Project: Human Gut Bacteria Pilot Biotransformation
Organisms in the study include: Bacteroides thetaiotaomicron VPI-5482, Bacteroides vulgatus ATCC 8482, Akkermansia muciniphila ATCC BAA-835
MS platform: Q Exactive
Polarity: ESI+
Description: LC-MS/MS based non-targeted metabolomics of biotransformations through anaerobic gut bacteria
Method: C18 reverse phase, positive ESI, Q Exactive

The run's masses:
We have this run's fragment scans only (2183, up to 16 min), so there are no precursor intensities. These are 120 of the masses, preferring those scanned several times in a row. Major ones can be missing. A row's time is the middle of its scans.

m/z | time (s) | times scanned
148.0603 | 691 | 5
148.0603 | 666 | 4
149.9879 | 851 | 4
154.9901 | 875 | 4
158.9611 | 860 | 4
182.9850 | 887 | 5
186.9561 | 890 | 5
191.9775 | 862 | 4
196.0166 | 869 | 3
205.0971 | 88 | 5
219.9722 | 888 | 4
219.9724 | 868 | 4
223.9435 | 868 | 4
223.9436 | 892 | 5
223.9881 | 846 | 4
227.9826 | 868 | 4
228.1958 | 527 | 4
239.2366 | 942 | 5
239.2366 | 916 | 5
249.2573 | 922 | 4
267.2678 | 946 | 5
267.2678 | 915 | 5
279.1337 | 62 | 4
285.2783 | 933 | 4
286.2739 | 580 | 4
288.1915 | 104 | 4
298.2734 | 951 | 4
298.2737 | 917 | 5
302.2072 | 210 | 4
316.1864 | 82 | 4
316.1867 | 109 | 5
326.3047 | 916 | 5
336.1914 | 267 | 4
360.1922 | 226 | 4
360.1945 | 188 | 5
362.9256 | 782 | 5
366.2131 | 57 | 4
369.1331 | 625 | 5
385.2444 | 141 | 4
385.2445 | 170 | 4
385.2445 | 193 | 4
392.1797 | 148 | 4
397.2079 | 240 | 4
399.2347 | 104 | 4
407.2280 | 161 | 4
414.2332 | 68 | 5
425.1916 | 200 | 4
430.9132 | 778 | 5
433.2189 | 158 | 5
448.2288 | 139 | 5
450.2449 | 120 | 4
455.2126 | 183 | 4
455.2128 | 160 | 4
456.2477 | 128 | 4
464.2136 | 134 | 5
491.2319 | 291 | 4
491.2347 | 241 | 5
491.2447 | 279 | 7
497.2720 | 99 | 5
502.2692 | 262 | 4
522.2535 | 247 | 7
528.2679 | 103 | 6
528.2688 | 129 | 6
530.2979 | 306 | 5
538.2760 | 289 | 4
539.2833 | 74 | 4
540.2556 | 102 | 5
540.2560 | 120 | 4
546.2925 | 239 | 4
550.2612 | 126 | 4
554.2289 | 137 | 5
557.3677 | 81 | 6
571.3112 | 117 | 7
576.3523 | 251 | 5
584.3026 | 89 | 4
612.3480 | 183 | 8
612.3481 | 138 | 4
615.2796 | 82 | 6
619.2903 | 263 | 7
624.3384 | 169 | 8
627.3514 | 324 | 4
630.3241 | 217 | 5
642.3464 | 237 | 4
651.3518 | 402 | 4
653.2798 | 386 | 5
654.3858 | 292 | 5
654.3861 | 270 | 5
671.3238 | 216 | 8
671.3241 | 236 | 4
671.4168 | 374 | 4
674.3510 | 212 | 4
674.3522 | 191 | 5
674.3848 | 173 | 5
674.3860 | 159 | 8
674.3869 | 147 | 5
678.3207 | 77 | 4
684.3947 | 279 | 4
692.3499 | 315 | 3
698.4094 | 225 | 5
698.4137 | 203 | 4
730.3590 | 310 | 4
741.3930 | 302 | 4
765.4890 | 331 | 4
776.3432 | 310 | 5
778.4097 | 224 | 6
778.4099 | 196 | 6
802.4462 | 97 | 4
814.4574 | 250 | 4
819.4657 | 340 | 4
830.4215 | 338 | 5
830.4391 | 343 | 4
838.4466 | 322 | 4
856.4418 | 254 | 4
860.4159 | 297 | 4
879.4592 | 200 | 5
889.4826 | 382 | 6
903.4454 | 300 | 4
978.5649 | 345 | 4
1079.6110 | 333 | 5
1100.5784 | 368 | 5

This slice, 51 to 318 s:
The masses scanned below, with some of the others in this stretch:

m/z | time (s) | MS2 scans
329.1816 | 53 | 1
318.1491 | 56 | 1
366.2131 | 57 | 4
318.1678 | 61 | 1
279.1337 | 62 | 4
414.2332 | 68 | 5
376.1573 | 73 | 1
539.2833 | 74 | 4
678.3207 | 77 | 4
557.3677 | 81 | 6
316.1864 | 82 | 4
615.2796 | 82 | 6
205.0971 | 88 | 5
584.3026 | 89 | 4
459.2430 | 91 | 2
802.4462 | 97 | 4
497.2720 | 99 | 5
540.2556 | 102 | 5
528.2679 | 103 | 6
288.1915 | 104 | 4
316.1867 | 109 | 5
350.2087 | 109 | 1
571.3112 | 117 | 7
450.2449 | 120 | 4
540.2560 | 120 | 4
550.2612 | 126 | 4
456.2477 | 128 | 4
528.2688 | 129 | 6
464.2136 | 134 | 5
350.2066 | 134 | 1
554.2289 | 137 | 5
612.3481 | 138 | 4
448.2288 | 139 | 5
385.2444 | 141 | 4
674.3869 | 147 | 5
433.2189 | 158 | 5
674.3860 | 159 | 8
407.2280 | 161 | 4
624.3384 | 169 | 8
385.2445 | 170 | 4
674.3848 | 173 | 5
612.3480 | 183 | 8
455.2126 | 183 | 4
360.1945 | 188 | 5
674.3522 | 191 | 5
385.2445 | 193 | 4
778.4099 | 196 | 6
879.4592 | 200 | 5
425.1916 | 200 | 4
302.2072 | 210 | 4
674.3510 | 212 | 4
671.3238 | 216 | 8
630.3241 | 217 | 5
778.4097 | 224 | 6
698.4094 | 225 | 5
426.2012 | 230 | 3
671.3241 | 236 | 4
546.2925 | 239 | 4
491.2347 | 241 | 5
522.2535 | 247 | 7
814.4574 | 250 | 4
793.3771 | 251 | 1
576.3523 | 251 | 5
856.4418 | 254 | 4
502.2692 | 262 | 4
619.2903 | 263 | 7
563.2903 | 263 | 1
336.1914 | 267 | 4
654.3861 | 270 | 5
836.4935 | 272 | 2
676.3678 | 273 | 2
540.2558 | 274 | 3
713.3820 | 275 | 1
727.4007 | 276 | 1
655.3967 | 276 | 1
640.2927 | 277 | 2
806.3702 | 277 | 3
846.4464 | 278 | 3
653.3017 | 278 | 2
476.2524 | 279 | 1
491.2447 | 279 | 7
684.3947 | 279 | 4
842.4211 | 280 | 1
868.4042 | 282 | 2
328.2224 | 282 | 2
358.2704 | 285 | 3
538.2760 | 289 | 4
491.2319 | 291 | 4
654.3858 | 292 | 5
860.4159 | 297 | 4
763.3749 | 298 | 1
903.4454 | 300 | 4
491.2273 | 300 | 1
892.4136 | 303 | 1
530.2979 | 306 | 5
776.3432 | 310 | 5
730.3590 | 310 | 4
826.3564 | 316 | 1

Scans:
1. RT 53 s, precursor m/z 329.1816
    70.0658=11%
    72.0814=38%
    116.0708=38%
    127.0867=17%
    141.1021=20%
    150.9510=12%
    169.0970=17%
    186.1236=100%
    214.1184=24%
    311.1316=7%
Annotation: [M+H]+ of C14H24N4O5; a weak lead is Asn-Val-Pro, CC(C)C(NC(=O)C(N)CC(N)=O)C(=O)N1CCCC1C(=O)O or something close to it.
Assigned peaks: 70.0658 C4H8N+ | 72.0814 C4H10N+ | 116.0708 C5H10NO2+ | 127.0867 C6H11N2O+ | 141.1021 C7H13N2O+ | 169.0970 C8H13N2O2+ | 186.1236 C8H16N3O2+ | 214.1184 C9H16N3O3+

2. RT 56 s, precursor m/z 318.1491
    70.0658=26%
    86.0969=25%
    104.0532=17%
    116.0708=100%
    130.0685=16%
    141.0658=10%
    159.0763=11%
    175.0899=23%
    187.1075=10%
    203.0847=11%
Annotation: [M+H]+ of C13H23N3O4S; a weak lead is Met-Ala-Pro, CSCCC(N)C(=O)NC(C)C(=O)N1CCCC1C(=O)O or something close to it.
Assigned peaks: 70.0658 C4H8N+ | 86.0969 C5H12N+ | 104.0532 C4H10NS+ | 116.0708 C5H10NO2+ | 130.0685 C6H12NS+ | 141.0658 C6H9N2O2+ | 159.0763 C6H11N2O3+ | 175.0899 C7H15N2OS+ | 187.1075 C8H15N2O3+ | 203.0847 C8H15N2O2S+

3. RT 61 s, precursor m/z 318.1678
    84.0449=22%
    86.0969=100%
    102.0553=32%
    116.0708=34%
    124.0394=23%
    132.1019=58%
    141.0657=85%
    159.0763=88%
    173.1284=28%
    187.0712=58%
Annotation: Small ions: 141.0657 C6H9N2O2+, 132.1019 C6H14NO2+, 124.0394 C6H6NO2+, 116.0708 C5H10NO2+, 102.0553 C4H8NO2+, 86.0969 C5H12N+, 84.0449 C4H6NO+.

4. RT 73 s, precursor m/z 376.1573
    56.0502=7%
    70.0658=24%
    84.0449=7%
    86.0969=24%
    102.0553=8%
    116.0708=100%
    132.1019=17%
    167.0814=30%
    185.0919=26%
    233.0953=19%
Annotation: Small ions: 132.1019 C6H14NO2+, 116.0708 C5H10NO2+, 102.0553 C4H8NO2+, 86.0969 C5H12N+, 84.0449 C4H6NO+, 70.0658 C4H8N+.

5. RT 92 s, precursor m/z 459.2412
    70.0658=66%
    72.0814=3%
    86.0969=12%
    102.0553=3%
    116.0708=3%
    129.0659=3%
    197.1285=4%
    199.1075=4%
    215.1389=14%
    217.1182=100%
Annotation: Small ions: 86.0969 C5H12N+, 70.0658 C4H8N+.

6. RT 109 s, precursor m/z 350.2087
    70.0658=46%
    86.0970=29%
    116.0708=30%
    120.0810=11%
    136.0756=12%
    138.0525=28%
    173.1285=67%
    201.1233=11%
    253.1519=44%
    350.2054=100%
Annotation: Small ions: 173.1285 C8H17N2O2+, 136.0756 C8H10NO+, 120.0810 C8H10N+, 116.0708 C5H10NO2+, 86.0970 C5H12N+, 70.0658 C4H8N+.

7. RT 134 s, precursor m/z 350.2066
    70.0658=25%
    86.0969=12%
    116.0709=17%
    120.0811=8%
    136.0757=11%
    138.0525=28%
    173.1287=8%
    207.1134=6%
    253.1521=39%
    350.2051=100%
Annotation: C16H29N3NaO4+; most likely C16H29N3O4 as [M+Na]+. No structure assigned. This ion alone may not settle the call.
Assigned peaks: 70.0658 C4H8N+ | 86.0969 C5H12N+ | 116.0709 C5H10NO2+ | 120.0811 C8H10N+ | 136.0757 C8H10NO+ | 138.0525 C5H9NNaO2+ | 173.1287 C8H17N2O2+ | 207.1134 C11H15N2O2+ | 253.1521 C11H22N2NaO3+ (loss of C5H7NO) | 350.2051 precursor

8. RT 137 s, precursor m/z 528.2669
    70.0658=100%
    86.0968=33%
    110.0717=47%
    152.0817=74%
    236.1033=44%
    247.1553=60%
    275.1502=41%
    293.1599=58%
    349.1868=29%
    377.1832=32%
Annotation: Small ions: 152.0817 C7H10N3O+, 86.0968 C5H12N+, 70.0658 C4H8N+.

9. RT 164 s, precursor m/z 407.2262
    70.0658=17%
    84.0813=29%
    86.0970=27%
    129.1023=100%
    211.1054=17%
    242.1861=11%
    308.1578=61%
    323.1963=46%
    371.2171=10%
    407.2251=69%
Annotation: C18H32N4NaO5+; most likely C18H32N4O5 as [M+Na]+. No structure assigned. Likely class: Polypeptides. This ion alone may not settle the call.
Assigned peaks: 70.0658 C4H8N+ | 84.0813 C5H10N+ | 86.0970 C5H12N+ | 129.1023 C6H13N2O+ | 211.1054 C8H16N2NaO3+ | 242.1861 C12H24N3O2+ | 308.1578 C13H23N3NaO4+ (loss of C5H9NO) | 323.1963 C17H27N2O4+ (loss of CH5N2NaO) | 407.2251 precursor

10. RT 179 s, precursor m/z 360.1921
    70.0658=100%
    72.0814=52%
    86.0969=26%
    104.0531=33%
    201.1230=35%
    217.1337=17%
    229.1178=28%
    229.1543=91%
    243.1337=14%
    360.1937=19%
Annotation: [M+H]+ of C19H25N3O4; a weak lead is Pro-Phe-Pro, O=C(NC(Cc1ccccc1)C(=O)N1CCCC1C(=O)O)C1CCCN1 or something close to it. A better scan would help confirm this.
Assigned peaks: 70.0658 C4H8N+ | 72.0814 C4H10N+ | 86.0969 C5H12N+ | 201.1230 C9H17N2O3+ | 217.1337 C13H17N2O+ | 229.1178 C10H17N2O4+ | 229.1543 C11H21N2O3+ | 243.1337 C11H19N2O4+ | 360.1937 precursor

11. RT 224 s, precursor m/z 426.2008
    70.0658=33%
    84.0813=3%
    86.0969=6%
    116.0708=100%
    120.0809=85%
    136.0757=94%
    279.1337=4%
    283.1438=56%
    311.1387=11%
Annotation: [M+H]+ of C23H27N3O5; probably Phe-Tyr-Pro, NC(Cc1ccccc1)C(=O)NC(Cc1ccc(O)cc1)C(=O)N1CCCC1C(=O)O or a near isomer.
Assigned peaks: 70.0658 C4H8N+ | 86.0969 C5H12N+ | 116.0708 C5H10NO2+ | 120.0809 C8H10N+ | 136.0757 C8H10NO+ | 283.1438 C17H19N2O2+ | 311.1387 C18H19N2O3+

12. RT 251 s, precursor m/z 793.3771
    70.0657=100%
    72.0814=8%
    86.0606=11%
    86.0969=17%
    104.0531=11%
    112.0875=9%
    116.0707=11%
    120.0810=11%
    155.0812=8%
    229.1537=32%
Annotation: Best ion formula, uncertain: C32H57N8O13S+. A better scan would help confirm this.
Assigned peaks: 70.0657 C4H8N+ | 72.0814 C4H10N+ | 86.0606 C4H8NO+ | 86.0969 C5H12N+ | 104.0531 C4H10NS+ | 112.0875 C5H10N3+ | 116.0707 C5H10NO2+ | 120.0810 C8H10N+ | 155.0812 C7H11N2O2+

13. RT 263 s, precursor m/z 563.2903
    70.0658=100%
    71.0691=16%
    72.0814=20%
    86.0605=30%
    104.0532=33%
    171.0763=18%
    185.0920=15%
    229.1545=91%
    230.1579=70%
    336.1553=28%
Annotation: Small ions: 171.0763 C7H11N2O3+, 86.0605 C4H8NO+, 72.0814 C4H10N+, 70.0658 C4H8N+.

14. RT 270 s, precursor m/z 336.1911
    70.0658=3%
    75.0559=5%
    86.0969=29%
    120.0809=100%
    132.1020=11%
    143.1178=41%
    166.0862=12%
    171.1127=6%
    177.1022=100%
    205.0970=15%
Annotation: [M+H]+ of C17H25N3O4; a weak lead is Gly-Leu-Phe, CC(C)CC(NC(=O)CN)C(=O)NC(Cc1ccccc1)C(=O)O or something close to it.
Assigned peaks: 75.0559 C2H7N2O+ | 86.0969 C5H12N+ | 120.0809 C8H10N+ | 132.1020 C6H14NO2+ | 143.1178 C7H15N2O+ | 166.0862 C9H12NO2+ | 171.1127 C8H15N2O2+ | 177.1022 C10H13N2O+ | 205.0970 C11H13N2O2+
Chance of each structure for C17H25N3O4 [M+H]+: Gly-Leu-Phe, CC(C)CC(NC(=O)CN)C(=O)NC(Cc1ccccc1)C(=O)O, p=0.29 | Gly-Phe-Leu, CC(C)CC(NC(=O)C(Cc1ccccc1)NC(=O)CN)C(=O)O, p=0.05 | Gly-Phe-Ile, CCC(C)C(NC(=O)C(Cc1ccccc1)NC(=O)CN)C(=O)O, p=0.05 | Gly-Ile-Phe, CCC(C)C(NC(=O)CN)C(=O)NC(Cc1ccccc1)C(=O)O, p=0.05 | not listed, p=0.56

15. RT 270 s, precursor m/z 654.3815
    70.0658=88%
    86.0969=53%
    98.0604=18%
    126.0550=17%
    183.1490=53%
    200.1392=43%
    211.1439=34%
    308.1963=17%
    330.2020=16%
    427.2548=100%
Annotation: [M+H]+ of C30H51N7O9; a weak lead is CCC(C)C(NC(=O)C(N)CC(N)=O)C(=O)N1CCCC1C(=O)N1CCCC1C(=O)NC(CC(C)C)C(=O)NC(C(=O)O)C(C)O or something close to it.
Assigned peaks: 70.0658 C4H8N+ | 86.0969 C5H12N+ | 98.0604 C5H8NO+ | 126.0550 C6H8NO2+ | 183.1490 C10H19N2O+ | 200.1392 C9H18N3O2+ | 211.1439 C11H19N2O2+ | 308.1963 C16H26N3O3+ | 330.2020 C15H28N3O5+ | 427.2548 C20H35N4O6+

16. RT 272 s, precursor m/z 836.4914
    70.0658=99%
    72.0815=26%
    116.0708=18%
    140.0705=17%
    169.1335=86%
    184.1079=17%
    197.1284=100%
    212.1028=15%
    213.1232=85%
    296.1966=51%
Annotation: Small ions: 169.1335 C9H17N2O+, 140.0705 C7H10NO2+, 116.0708 C5H10NO2+, 72.0815 C4H10N+, 70.0658 C4H8N+.

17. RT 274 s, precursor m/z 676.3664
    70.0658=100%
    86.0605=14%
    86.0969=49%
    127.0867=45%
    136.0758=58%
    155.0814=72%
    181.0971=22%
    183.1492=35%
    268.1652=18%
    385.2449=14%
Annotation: Elutes with scan 15, and the two masses fit one molecule, C30H51N7O9, as [M+H]+ there and [M+Na]+ here. From this scan alone: C32H50N7O9+; most likely C32H49N7O9 as [M+H]+. No structure assigned. Likely class: Carboxylic acids and derivatives.
Assigned peaks: 70.0658 C4H8N+ | 86.0605 C4H8NO+ | 86.0969 C5H12N+ | 127.0867 C6H11N2O+ | 136.0758 C8H10NO+ | 155.0814 C7H11N2O2+ | 181.0971 C9H13N2O2+ | 183.1492 C10H19N2O+ | 268.1652 C13H22N3O3+

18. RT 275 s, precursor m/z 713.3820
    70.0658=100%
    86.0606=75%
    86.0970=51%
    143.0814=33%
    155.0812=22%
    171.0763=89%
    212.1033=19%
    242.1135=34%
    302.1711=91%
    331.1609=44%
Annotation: Small ions: 171.0763 C7H11N2O3+, 143.0814 C6H11N2O2+, 86.0970 C5H12N+, 86.0606 C4H8NO+, 70.0658 C4H8N+.

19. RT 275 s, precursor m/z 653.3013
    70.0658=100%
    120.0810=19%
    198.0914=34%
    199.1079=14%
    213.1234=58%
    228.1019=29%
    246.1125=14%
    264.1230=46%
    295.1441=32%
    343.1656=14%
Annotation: C30H45N4O12+; most likely C30H44N4O12 as [M+H]+. No structure assigned.
Assigned peaks: 70.0658 C4H8N+ | 120.0810 C8H10N+ | 198.0914 C13H12NO+ | 199.1079 C9H15N2O3+ | 213.1234 C10H17N2O3+ | 228.1019 C14H14NO2+ | 246.1125 C14H16NO3+ | 264.1230 C14H18NO4+ | 295.1441 C18H19N2O2+ | 343.1656 C19H23N2O4+
Chance of each structure for C30H44N4O12 [M+H]+: CC(C)C(NC(=O)C(CCC(=O)O)NC(=O)C1CCCN1C(=O)C(Cc1ccccc1)NCC(=O)C(O)C(O)C(O)CO)C(=O)O (in silico), p=0.12 | not listed, p=0.88

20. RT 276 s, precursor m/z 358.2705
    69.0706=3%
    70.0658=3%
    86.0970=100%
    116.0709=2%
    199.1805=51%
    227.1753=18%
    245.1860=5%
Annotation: C18H36N3O4+; most likely C18H35N3O4 as [M+H]+. No structure assigned.
Assigned peaks: 86.0970 C5H12N+ | 199.1805 C11H23N2O+ | 227.1753 C12H23N2O2+ | 245.1860 C12H25N2O3+
Chance of each structure for C18H35N3O4 [M+H]+: Leu-leu-leu, CC(C)CC(N)C(=O)NC(CC(C)C)C(=O)NC(CC(C)C)C(=O)O, p=0.15 | Ile-Ile-Ile, CCC(C)C(N)C(=O)NC(C(=O)NC(C(=O)O)C(C)CC)C(C)CC, p=0.04 | not listed, p=0.81

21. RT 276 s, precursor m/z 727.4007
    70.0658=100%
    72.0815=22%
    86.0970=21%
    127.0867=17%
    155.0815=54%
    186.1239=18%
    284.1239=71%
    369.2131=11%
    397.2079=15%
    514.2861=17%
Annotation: Best ion formula, uncertain: C32H55N8O11+.
Assigned peaks: 70.0658 C4H8N+ | 72.0815 C4H10N+ | 86.0970 C5H12N+ | 127.0867 C6H11N2O+ | 155.0815 C7H11N2O2+ | 186.1239 C8H16N3O2+ | 284.1239 C12H18N3O5+

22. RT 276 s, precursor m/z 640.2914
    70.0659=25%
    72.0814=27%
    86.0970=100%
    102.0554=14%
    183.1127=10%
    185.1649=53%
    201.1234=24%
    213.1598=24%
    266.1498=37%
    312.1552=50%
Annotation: C25H47N5O12P+; most likely C25H46N5O12P as [M+H]+. No structure assigned.
Assigned peaks: 70.0659 C4H8N+ | 72.0814 C4H10N+ | 86.0970 C5H12N+ | 102.0554 C4H8NO2+ | 183.1127 C9H15N2O2+ | 185.1649 C10H21N2O+ | 201.1234 C9H17N2O3+ | 213.1598 C11H21N2O2+ | 266.1498 C13H20N3O3+ | 312.1552 C14H22N3O5+

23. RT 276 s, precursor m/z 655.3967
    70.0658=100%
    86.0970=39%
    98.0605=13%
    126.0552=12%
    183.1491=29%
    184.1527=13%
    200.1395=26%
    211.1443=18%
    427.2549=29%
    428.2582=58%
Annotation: Small ions: 126.0552 C6H8NO2+, 98.0605 C5H8NO+, 86.0970 C5H12N+, 70.0658 C4H8N+.

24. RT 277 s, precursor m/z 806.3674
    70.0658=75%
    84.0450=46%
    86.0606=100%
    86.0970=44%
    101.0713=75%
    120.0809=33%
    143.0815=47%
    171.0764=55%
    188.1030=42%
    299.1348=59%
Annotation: Small ions: 171.0764 C7H11N2O3+, 143.0815 C6H11N2O2+, 120.0809 C8H10N+, 101.0713 C4H9N2O+, 86.0970 C5H12N+, 86.0606 C4H8NO+, 84.0450 C4H6NO+, 70.0658 C4H8N+.

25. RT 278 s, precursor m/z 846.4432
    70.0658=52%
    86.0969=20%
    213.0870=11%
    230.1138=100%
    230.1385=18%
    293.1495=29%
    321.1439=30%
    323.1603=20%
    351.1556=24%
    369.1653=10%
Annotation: Small ions: 86.0969 C5H12N+, 70.0658 C4H8N+.

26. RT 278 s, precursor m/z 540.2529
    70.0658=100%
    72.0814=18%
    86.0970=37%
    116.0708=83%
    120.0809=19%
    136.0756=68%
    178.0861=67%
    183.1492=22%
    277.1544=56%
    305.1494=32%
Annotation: Best ion formula, uncertain: C25H38N3O10+. A better scan would help confirm this.
Assigned peaks: 70.0658 C4H8N+ | 72.0814 C4H10N+ | 86.0970 C5H12N+ | 116.0708 C5H10NO2+ | 120.0809 C8H10N+ | 136.0756 C8H10NO+ | 178.0861 C10H12NO2+ | 183.1492 C10H19N2O+ | 277.1544 C15H21N2O3+ | 305.1494 C16H21N2O4+

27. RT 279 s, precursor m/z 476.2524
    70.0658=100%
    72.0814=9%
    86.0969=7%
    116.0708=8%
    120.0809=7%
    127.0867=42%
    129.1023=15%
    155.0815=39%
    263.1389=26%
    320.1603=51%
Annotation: C23H34N5O6+; most likely C23H33N5O6 as [M+H]+. No structure assigned. A better scan would help confirm this.
Assigned peaks: 70.0658 C4H8N+ | 72.0814 C4H10N+ | 86.0969 C5H12N+ | 116.0708 C5H10NO2+ | 120.0809 C8H10N+ | 127.0867 C6H11N2O+ | 129.1023 C6H13N2O+ | 155.0815 C7H11N2O2+ | 263.1389 C14H19N2O3+ | 320.1603 C16H22N3O4+

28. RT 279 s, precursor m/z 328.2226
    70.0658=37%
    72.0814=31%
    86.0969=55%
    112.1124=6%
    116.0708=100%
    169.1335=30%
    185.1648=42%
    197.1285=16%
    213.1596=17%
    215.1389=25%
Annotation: C16H30N3O4+; most likely C16H29N3O4 as [M+H]+. No structure assigned.
Assigned peaks: 70.0658 C4H8N+ | 72.0814 C4H10N+ | 86.0969 C5H12N+ | 112.1124 C7H14N+ | 116.0708 C5H10NO2+ | 169.1335 C9H17N2O+ | 185.1648 C10H21N2O+ | 197.1285 C10H17N2O2+ | 213.1596 C11H21N2O2+ | 215.1389 C10H19N2O3+
Chance of each structure for C16H29N3O4 [M+H]+: Ile-Val-Pro, CCC(C)C(N)C(=O)NC(C(=O)N1CCCC1C(=O)O)C(C)C, p=0.14 | Leu-Val-Pro, CC(C)CC(N)C(=O)NC(C(=O)N1CCCC1C(=O)O)C(C)C, p=0.06 | Val-Ile-Pro, CCC(C)C(NC(=O)C(N)C(C)C)C(=O)N1CCCC1C(=O)O, p=0.06 | not listed, p=0.74

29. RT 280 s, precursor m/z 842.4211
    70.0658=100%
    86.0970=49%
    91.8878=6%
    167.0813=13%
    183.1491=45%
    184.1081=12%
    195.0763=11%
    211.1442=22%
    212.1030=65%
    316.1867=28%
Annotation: C36H60N9O14+; most likely C36H59N9O14 as [M+H]+. No structure assigned.
Assigned peaks: 70.0658 C4H8N+ | 86.0970 C5H12N+ | 167.0813 C8H11N2O2+ | 183.1491 C10H19N2O+ | 184.1081 C8H14N3O2+ | 195.0763 C9H11N2O3+ | 211.1442 C11H19N2O2+ | 212.1030 C9H14N3O3+ | 316.1867 C14H26N3O5+

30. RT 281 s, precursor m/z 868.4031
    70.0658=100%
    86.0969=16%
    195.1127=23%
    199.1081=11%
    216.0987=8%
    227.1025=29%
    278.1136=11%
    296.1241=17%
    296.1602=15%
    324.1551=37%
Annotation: C37H58N9O15+; most likely C37H57N9O15 as [M+H]+. No structure assigned. Likely class: Polypeptides.
Assigned peaks: 70.0658 C4H8N+ | 86.0969 C5H12N+ | 195.1127 C10H15N2O2+ | 199.1081 C9H15N2O3+ | 227.1025 C10H15N2O4+ | 278.1136 C13H16N3O4+ | 296.1241 C13H18N3O5+ | 296.1602 C14H22N3O4+ | 324.1551 C15H22N3O5+

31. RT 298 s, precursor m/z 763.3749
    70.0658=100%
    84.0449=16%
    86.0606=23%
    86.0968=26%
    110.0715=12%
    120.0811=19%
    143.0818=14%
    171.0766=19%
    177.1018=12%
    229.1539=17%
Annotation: C36H52N8NaO9+; most likely C36H52N8O9 as [M+Na]+. No structure assigned. This ion alone may not settle the call.
Assigned peaks: 70.0658 C4H8N+ | 84.0449 C4H6NO+ | 86.0606 C4H8NO+ | 86.0968 C5H12N+ | 110.0715 C5H8N3+ | 120.0811 C8H10N+ | 143.0818 C6H11N2O2+ | 171.0766 C7H11N2O3+ | 177.1018 C10H13N2O+ | 229.1539 C11H21N2O3+

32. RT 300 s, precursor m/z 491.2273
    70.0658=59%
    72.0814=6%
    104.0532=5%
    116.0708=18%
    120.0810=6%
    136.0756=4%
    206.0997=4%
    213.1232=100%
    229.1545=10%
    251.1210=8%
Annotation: Small ions: 120.0810 C8H10N+, 116.0708 C5H10NO2+, 72.0814 C4H10N+, 70.0658 C4H8N+.

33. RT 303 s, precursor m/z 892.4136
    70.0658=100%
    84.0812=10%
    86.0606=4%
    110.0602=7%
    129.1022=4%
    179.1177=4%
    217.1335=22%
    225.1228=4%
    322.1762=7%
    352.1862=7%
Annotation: Small ions: 110.0602 C6H8NO+, 84.0812 C5H10N+, 70.0658 C4H8N+.

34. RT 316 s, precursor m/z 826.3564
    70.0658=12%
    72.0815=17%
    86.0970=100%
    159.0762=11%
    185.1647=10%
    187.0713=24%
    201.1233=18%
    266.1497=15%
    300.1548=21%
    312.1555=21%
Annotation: Small ions: 159.0762 C6H11N2O3+, 86.0970 C5H12N+, 72.0815 C4H10N+, 70.0658 C4H8N+.

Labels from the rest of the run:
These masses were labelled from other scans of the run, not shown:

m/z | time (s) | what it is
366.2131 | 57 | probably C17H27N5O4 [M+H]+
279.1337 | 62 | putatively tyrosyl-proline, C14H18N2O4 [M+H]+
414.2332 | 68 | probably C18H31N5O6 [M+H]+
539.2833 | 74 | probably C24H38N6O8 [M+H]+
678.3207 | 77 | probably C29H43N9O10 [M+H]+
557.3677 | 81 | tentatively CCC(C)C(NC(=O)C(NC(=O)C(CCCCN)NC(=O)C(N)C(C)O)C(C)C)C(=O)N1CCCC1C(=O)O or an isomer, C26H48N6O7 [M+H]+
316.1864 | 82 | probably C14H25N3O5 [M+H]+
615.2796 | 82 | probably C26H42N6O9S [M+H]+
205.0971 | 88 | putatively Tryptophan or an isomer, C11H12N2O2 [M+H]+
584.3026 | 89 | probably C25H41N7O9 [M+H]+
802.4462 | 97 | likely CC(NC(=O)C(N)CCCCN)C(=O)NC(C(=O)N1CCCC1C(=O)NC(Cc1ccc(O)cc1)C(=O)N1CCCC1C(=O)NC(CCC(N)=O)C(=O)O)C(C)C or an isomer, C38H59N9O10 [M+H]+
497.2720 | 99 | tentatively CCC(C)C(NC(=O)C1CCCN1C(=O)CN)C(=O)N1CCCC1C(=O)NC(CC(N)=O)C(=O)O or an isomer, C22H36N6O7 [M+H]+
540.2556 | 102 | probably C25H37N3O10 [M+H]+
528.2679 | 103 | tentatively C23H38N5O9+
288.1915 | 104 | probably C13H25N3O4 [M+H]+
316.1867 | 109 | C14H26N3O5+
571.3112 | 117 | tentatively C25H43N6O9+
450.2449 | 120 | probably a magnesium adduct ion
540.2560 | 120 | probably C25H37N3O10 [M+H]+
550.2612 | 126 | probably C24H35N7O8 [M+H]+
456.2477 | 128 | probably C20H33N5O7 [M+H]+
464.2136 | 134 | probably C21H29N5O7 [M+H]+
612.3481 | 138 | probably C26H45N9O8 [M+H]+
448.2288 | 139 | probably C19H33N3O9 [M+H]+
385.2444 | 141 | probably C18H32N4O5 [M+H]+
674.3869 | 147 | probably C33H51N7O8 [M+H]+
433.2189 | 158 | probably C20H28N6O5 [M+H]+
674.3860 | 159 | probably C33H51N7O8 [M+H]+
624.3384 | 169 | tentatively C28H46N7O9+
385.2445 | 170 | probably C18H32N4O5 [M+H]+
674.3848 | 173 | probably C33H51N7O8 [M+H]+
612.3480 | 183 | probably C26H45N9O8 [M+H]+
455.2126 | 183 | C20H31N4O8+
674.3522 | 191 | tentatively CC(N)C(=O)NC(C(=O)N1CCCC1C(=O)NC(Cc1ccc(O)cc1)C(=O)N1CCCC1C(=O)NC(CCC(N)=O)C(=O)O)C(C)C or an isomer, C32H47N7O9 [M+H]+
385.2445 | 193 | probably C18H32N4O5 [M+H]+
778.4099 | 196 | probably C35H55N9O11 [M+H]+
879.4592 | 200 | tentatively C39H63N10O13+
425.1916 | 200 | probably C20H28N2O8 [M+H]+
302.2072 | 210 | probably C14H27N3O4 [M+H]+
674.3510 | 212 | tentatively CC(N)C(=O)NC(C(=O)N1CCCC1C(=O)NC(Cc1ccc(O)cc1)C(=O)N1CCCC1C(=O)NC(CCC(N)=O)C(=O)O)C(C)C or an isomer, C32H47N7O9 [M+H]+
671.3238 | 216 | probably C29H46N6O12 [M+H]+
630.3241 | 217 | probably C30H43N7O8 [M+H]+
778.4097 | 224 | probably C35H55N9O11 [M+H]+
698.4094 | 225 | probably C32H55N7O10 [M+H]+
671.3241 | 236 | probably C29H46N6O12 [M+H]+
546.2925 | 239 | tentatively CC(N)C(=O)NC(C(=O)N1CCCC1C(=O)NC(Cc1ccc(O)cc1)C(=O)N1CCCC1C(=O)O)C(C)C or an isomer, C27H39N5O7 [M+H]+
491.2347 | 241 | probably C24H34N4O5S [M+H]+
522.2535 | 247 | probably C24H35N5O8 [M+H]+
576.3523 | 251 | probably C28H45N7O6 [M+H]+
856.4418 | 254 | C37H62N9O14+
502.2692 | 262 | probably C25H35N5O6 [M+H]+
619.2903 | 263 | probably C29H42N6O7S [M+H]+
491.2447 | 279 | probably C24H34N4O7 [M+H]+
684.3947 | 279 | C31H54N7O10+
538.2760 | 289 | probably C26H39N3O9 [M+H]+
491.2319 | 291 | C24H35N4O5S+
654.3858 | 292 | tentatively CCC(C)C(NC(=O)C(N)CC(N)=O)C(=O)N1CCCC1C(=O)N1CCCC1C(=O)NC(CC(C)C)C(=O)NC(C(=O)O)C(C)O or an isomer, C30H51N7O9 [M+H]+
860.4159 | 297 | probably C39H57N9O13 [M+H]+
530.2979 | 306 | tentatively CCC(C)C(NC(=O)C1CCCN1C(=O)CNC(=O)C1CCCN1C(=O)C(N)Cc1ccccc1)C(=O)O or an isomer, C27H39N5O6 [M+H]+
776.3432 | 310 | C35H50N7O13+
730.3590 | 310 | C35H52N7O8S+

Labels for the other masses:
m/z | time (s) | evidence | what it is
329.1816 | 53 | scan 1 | tentatively Asn-Val-Pro or an isomer, C14H24N4O5 [M+H]+
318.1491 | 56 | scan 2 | tentatively Met-Ala-Pro or an isomer, C13H23N3O4S [M+H]+
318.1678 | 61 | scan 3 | no label
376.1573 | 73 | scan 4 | no label
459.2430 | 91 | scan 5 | no label
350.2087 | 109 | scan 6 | no label
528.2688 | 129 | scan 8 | no label
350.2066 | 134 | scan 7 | probably C16H29N3O4 [M+Na]+
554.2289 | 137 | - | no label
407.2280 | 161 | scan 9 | probably C18H32N4O5 [M+Na]+
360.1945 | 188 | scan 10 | tentatively Pro-Phe-Pro or an isomer, C19H25N3O4 [M+H]+
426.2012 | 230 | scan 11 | likely Phe-Tyr-Pro or an isomer, C23H27N3O5 [M+H]+
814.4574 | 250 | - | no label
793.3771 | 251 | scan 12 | tentatively C32H57N8O13S+
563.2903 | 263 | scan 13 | no label
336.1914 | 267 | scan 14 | tentatively Gly-Leu-Phe or an isomer, C17H25N3O4 [M+H]+
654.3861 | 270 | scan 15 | tentatively CCC(C)C(NC(=O)C(N)CC(N)=O)C(=O)N1CCCC1C(=O)N1CCCC1C(=O)NC(CC(C)C)C(=O)NC(C(=O)O)C(C)O or an isomer, C30H51N7O9 [M+H]+
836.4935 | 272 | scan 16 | no label
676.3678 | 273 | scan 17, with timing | probably C32H49N7O9 [M+H]+, though it may just be [M+Na]+ of the molecule that gives 654.3861 (C30H51N7O9)
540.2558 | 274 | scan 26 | tentatively C25H38N3O10+
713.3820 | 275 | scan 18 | no label
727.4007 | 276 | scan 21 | tentatively C32H55N8O11+
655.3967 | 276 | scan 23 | no label
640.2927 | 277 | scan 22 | probably C25H46N5O12P [M+H]+
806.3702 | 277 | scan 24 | no label
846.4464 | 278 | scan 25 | no label
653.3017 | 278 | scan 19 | probably C30H44N4O12 [M+H]+
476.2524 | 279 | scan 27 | probably C23H33N5O6 [M+H]+
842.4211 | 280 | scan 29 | probably C36H59N9O14 [M+H]+
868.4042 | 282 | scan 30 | probably C37H57N9O15 [M+H]+
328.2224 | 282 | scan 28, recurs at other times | probably C16H29N3O4 [M+H]+ (perhaps background, or a peak's tail)
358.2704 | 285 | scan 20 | probably C18H35N3O4 [M+H]+
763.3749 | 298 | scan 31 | probably C36H52N8O9 [M+Na]+
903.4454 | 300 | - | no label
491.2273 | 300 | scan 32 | no label
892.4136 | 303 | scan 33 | no label
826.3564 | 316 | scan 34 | no label